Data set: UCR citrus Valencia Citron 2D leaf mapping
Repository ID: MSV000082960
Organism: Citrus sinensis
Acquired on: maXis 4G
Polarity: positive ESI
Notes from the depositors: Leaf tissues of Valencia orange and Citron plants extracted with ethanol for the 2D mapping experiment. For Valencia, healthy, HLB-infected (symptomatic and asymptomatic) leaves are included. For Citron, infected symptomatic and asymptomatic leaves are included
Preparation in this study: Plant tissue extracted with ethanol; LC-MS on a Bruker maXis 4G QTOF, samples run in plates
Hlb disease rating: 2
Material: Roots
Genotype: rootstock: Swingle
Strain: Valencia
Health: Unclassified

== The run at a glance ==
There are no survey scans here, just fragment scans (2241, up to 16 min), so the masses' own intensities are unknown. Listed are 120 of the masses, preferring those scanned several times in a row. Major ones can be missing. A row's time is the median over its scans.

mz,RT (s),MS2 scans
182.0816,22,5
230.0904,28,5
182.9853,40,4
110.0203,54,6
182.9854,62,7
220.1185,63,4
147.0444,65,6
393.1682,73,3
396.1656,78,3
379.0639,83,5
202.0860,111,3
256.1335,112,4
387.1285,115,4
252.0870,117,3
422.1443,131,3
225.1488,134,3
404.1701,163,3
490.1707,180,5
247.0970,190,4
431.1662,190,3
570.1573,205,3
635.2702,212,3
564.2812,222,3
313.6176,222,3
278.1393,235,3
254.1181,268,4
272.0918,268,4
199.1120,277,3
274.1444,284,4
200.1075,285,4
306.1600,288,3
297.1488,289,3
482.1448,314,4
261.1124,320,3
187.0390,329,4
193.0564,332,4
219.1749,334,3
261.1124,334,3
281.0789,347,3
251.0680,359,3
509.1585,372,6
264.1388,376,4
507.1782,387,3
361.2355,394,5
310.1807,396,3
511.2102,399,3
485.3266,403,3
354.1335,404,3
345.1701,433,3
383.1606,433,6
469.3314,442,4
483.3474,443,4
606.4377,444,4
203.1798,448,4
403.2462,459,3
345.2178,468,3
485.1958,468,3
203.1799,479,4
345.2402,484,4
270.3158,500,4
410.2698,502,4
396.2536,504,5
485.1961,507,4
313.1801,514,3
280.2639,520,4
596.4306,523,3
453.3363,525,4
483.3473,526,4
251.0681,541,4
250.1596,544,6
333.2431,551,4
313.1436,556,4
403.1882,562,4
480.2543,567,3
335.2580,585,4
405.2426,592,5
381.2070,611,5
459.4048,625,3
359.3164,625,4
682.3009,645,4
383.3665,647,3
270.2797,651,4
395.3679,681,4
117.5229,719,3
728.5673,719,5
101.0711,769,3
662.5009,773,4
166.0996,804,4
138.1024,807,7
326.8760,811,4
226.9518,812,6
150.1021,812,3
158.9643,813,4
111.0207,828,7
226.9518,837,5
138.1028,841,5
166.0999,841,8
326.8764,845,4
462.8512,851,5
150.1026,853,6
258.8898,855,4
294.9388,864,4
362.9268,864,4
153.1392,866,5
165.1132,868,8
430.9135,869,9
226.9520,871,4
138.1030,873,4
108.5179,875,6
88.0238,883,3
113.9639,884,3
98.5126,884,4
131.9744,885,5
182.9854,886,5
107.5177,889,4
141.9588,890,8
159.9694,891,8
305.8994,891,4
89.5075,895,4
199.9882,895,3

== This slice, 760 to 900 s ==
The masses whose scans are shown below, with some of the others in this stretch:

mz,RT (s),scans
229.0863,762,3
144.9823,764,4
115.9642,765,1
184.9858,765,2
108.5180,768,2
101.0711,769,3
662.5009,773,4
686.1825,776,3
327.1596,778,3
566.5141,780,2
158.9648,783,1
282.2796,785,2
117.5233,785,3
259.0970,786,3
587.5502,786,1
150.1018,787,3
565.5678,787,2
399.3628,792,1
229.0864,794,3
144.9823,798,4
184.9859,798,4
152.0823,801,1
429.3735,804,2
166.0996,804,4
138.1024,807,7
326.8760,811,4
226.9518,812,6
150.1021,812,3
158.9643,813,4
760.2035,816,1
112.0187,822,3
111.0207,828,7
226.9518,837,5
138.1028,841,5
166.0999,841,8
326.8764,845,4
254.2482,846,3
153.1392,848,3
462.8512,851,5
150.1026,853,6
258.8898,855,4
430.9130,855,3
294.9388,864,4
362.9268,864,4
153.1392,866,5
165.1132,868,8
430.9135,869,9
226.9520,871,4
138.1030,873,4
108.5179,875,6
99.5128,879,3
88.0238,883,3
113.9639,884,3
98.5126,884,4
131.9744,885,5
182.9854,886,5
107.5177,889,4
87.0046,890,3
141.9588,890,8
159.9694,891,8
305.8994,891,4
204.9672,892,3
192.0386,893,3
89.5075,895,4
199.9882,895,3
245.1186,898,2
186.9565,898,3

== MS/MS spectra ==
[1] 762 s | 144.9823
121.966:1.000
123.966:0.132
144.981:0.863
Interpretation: Reads as inorganic or metal-containing ion. (p = 0.80)

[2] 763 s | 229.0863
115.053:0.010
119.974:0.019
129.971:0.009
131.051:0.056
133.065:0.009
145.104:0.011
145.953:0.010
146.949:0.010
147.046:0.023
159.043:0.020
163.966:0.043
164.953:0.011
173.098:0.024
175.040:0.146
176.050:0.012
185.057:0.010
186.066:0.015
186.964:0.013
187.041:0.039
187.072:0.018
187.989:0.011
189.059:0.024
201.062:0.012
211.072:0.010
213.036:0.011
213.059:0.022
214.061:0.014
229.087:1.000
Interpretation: Ion C14H13O3+, likely [M+H]+ of C14H12O3; structure open. (p = 0.75).
Annotated peaks:
  229.087 precursor
  187.041 C11H7O3+
  175.040 C10H7O3+
  159.043 C10H7O2+
  133.065 C9H9O+
  131.051 C9H7O+
  115.053 C9H7+
Chance of each structure:
  0.14 angenomalin, C=C(C)C1Cc2c(ccc3ccc(=O)oc23)O1 as [M+H]+
  0.06 Marmesin, CC(C)(O)C1Cc2cc3ccc(=O)oc3cc2O1 as [M+H-H2O]+
  0.06 2-prop-1-en-2-yl-2,3-dihydrofuro[2,3-g]chromen-6-one, C=C(C)C1Cc2cc3oc(=O)ccc3cc2O1 as [M+H]+
  0.74 none of these

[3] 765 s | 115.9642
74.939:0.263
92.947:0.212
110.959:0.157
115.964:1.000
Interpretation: Reads as inorganic or metal-containing ion. (p = 0.80)

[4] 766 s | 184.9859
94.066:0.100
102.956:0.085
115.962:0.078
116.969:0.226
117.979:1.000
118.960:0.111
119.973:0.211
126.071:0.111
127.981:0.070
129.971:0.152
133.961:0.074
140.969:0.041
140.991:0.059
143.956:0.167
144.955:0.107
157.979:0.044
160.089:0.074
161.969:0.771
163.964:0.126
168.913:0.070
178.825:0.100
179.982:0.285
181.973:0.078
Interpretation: Reads as inorganic or metal-containing ion. (p = 0.80)

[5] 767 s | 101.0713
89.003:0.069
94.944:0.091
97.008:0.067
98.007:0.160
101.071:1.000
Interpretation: Tentative composition C4H9N2O+. This scan alone may not settle the call.

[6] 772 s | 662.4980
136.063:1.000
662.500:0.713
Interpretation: Ion C40H64N5O3+, likely [M+H]+ of C40H63N5O3; structure open. (p = 0.75).
Annotated peaks:
  662.500 precursor
  136.063 C5H6N5+
Chance of each structure for C40H63N5O3 [M+H]+:
  0.38 adenosylhopane, CC(CCC1OC(n2cnc3c(N)ncnc32)C(O)C1O)C1CCC2(C)C1CCC1(C)C2CCC2C3(C)CCCC(C)(C)C3CCC21C
  0.19 CC(CCC1OC(n2cnc3c(N)ncnc32)C(O)C1O)C1CC2CCC3(C)C(CCC4C5(C)CCCC(C)(C)C5CCC43C)C2(C)C1
  0.43 none of these

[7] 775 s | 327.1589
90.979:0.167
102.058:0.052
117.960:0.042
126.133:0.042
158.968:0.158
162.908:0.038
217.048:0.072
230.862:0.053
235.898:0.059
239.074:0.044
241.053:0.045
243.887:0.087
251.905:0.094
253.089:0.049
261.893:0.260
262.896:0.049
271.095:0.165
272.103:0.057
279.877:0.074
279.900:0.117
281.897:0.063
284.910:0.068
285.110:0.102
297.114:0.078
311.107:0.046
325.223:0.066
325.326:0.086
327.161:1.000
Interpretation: Tentative composition C20H23O4+.

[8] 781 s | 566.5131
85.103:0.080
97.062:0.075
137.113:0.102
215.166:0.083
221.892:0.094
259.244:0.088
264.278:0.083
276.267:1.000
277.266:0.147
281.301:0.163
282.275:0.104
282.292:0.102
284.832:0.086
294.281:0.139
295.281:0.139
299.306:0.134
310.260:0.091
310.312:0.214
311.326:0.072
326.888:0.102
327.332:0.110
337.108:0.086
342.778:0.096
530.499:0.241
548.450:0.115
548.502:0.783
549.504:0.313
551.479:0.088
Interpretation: Tentative composition C35H68NO4+. (p = 0.85).
Annotated peaks:
  548.502 C35H66NO3+
  310.312 C20H40NO+
  294.281 C19H36NO+
  276.267 C19H34N+
  259.244 C19H31+
  215.166 C12H23O3+
  85.103 C6H13+

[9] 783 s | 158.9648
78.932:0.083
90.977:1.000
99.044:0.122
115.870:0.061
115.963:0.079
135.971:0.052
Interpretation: Reads as salt cluster ion. This scan alone may not settle the call. (p = 0.95)

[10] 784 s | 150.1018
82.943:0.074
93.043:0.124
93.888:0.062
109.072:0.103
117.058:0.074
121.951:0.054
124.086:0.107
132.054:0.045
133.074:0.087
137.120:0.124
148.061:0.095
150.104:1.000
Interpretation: Ion formula C8H12N3+; adduct and structure open. This scan alone may not settle the call.

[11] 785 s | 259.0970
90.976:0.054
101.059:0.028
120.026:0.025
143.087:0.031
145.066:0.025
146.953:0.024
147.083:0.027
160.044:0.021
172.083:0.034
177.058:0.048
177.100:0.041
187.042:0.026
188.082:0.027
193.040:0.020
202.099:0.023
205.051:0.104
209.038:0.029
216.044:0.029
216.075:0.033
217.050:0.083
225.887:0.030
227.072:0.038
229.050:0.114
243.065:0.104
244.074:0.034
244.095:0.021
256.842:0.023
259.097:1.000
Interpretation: Ion formula C15H15O4+; adduct and structure open.

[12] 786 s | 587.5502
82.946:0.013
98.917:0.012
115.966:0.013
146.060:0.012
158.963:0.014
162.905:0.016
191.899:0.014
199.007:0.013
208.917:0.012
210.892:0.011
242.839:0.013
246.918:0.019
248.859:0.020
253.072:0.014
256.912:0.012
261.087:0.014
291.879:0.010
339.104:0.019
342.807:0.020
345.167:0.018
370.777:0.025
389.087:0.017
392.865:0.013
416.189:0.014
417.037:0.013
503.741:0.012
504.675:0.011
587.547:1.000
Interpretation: Ion formula C36H72N2NaO2+; adduct and structure open. Another ion of the same compound would help confirm this.

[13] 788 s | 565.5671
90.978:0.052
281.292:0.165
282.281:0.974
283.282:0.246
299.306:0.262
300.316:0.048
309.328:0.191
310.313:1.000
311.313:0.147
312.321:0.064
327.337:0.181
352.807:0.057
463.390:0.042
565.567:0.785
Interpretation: Likely N-[2-(hexadecanoylamino)ethyl]octadecanamide, CCCCCCCCCCCCCCCCCC(=O)NCCNC(=O)CCCCCCCCCCCCCCC or a close isomer (C36H72N2O2, [M+H]+). (p = 0.71).
Annotated peaks:
  565.567 precursor
  327.337 C20H43N2O+
  310.313 C20H40NO+
  309.328 C20H41N2+
  299.306 C18H39N2O+
  282.281 C18H36NO+

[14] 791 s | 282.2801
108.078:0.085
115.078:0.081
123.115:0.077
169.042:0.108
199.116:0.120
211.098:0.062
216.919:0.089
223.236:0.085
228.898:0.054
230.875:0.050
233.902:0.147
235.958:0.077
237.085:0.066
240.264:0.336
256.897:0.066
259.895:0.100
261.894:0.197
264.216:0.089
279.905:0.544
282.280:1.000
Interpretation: Tentative composition C18H36NO+. This scan alone may not settle the call.

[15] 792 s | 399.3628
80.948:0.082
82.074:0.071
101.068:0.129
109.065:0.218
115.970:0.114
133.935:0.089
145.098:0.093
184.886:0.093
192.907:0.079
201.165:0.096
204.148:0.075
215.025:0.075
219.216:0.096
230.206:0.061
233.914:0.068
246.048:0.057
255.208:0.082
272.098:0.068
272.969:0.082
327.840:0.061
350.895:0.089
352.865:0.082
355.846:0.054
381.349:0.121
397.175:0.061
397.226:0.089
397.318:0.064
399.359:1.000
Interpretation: Tentative composition C28H47O+.

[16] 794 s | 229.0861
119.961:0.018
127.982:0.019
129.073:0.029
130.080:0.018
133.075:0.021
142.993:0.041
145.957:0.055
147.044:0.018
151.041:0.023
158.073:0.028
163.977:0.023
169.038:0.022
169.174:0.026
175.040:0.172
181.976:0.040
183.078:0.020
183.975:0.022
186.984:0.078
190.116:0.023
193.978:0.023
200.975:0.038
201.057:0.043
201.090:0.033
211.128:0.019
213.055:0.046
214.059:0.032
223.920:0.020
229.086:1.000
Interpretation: Ion formula C14H13O3+; adduct and structure open.

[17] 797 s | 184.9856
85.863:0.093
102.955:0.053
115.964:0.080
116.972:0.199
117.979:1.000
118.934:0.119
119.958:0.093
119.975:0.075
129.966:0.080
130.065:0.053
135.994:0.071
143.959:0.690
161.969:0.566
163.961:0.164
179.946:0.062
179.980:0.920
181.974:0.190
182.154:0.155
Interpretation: Reads as inorganic or metal-containing ion. (p = 0.80)

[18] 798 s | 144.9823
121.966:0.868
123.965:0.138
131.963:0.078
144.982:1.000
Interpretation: Reads as inorganic or metal-containing ion. (p = 0.80)

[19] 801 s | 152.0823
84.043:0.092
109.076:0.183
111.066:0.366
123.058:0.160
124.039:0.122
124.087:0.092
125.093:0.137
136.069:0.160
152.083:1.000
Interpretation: Tentative composition C7H10N3O+. This scan alone may not settle the call.

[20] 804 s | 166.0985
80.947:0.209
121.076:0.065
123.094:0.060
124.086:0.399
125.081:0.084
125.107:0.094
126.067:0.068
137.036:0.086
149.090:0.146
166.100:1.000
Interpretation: Precursor loses HNCO to 123.094. No formula scored well. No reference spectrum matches.

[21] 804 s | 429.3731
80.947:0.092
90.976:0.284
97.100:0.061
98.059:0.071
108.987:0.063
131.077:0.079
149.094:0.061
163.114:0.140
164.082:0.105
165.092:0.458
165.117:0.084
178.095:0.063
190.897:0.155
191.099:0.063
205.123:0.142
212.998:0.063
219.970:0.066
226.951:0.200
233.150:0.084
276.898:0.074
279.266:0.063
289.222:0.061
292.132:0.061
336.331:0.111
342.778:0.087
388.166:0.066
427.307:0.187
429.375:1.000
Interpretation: Tentative composition C29H49O2+.

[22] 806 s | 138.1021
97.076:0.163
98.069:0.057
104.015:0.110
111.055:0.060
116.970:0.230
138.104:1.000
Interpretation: Tentative composition C7H12N3+.

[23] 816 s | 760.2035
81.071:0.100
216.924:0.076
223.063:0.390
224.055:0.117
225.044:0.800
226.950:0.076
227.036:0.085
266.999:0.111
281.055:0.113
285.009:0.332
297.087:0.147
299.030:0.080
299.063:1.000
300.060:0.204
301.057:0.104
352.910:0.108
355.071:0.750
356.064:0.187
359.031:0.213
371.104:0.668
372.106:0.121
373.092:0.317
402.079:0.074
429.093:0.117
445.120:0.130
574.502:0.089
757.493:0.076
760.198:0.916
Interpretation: Reads as siloxane background ion. (p = 0.95)

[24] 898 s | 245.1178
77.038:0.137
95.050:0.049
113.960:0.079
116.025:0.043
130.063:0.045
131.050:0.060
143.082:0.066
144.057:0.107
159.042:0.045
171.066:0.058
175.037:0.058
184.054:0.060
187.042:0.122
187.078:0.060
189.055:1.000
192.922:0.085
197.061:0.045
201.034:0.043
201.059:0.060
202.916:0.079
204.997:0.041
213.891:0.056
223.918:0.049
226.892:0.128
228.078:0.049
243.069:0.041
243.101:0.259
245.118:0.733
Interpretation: Ion C15H17O3+, likely [M+H]+ of C15H16O3; structure open. (p = 0.92).
Annotated peaks:
  245.118 precursor
  197.061 C13H9O2+
  189.055 C11H9O3+
  131.050 C9H7O+
  95.050 C6H7O+
  77.038 C6H5+
Chance of each structure for C15H16O3 [M+H]+:
  0.20 7-methoxy-8-pent-2-enylchromen-2-one, CCC=CCc1c(OC)ccc2ccc(=O)oc12
  0.12 Osthole, COc1ccc2ccc(=O)oc2c1CC=C(C)C
  0.68 none of these

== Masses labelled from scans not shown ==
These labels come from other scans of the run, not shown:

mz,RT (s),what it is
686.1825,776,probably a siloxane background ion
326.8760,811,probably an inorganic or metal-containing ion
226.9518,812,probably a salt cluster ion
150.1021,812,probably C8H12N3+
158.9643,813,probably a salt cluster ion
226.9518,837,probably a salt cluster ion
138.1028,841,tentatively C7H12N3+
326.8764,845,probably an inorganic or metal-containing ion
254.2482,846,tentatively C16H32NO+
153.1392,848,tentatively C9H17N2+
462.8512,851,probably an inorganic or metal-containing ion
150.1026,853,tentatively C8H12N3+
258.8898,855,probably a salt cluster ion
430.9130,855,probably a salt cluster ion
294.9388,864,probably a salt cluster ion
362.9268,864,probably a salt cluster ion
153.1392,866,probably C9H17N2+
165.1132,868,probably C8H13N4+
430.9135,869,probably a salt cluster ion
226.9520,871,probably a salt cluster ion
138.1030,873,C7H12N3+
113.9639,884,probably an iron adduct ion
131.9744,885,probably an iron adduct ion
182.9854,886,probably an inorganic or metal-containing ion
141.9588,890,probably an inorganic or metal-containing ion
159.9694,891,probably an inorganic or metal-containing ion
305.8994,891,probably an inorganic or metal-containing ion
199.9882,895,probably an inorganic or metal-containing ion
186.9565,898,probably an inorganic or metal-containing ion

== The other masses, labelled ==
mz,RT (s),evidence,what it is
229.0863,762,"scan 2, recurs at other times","probably C14H12O3 [M+H]+ (perhaps background, or a peak's tail)"
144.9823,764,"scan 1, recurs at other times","probably an inorganic or metal-containing ion (perhaps background, or a peak's tail)"
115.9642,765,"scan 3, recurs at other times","probably an inorganic or metal-containing ion (perhaps background, or a peak's tail)"
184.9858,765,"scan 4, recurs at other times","probably an inorganic or metal-containing ion (perhaps background, or a peak's tail)"
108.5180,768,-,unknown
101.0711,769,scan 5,tentatively C4H9N2O+
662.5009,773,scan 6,probably C40H63N5O3 [M+H]+
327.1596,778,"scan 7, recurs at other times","tentatively C20H23O4+ (perhaps background, or a peak's tail)"
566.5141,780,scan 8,tentatively C35H68NO4+
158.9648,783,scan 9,probably a salt cluster ion
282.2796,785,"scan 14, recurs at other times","tentatively C18H36NO+ (perhaps background, or a peak's tail)"
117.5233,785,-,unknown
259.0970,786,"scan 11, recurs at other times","probably C15H15O4+ (perhaps background, or a peak's tail)"
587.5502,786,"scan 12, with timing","probably [M+Na]+ of the molecule that gives 565.5678 (likely N-[2-(hexadecanoylamino)ethyl]octadecanamide or an isomer), usually a lab contaminant"
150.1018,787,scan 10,probably C8H12N3+
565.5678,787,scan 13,"likely N-[2-(hexadecanoylamino)ethyl]octadecanamide or an isomer, C36H72N2O2 [M+H]+, usually a lab contaminant"
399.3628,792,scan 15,tentatively C28H47O+
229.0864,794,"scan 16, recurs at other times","probably C14H13O3+ (perhaps background, or a peak's tail)"
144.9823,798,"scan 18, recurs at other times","probably an inorganic or metal-containing ion (perhaps background, or a peak's tail)"
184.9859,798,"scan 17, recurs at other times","probably an inorganic or metal-containing ion (perhaps background, or a peak's tail)"
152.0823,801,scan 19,tentatively C7H10N3O+
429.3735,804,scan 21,tentatively C29H49O2+
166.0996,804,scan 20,unknown
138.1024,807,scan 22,tentatively C7H12N3+
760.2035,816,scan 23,probably a siloxane background ion
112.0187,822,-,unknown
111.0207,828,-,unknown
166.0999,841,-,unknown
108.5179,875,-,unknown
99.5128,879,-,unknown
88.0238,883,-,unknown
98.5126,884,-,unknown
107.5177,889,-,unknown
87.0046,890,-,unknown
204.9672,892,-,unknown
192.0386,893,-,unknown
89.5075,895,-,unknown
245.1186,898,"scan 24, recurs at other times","probably C15H16O3 [M+H]+ (perhaps background, or a peak's tail)"

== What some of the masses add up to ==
- At 787 s, 2 masses probably come from one molecule, likely N-[2-(hexadecanoylamino)ethyl]octadecanamide or an isomer (C36H72N2O2), usually a lab contaminant: 565.5678 [M+H]+ and 587.5502 [M+Na]+.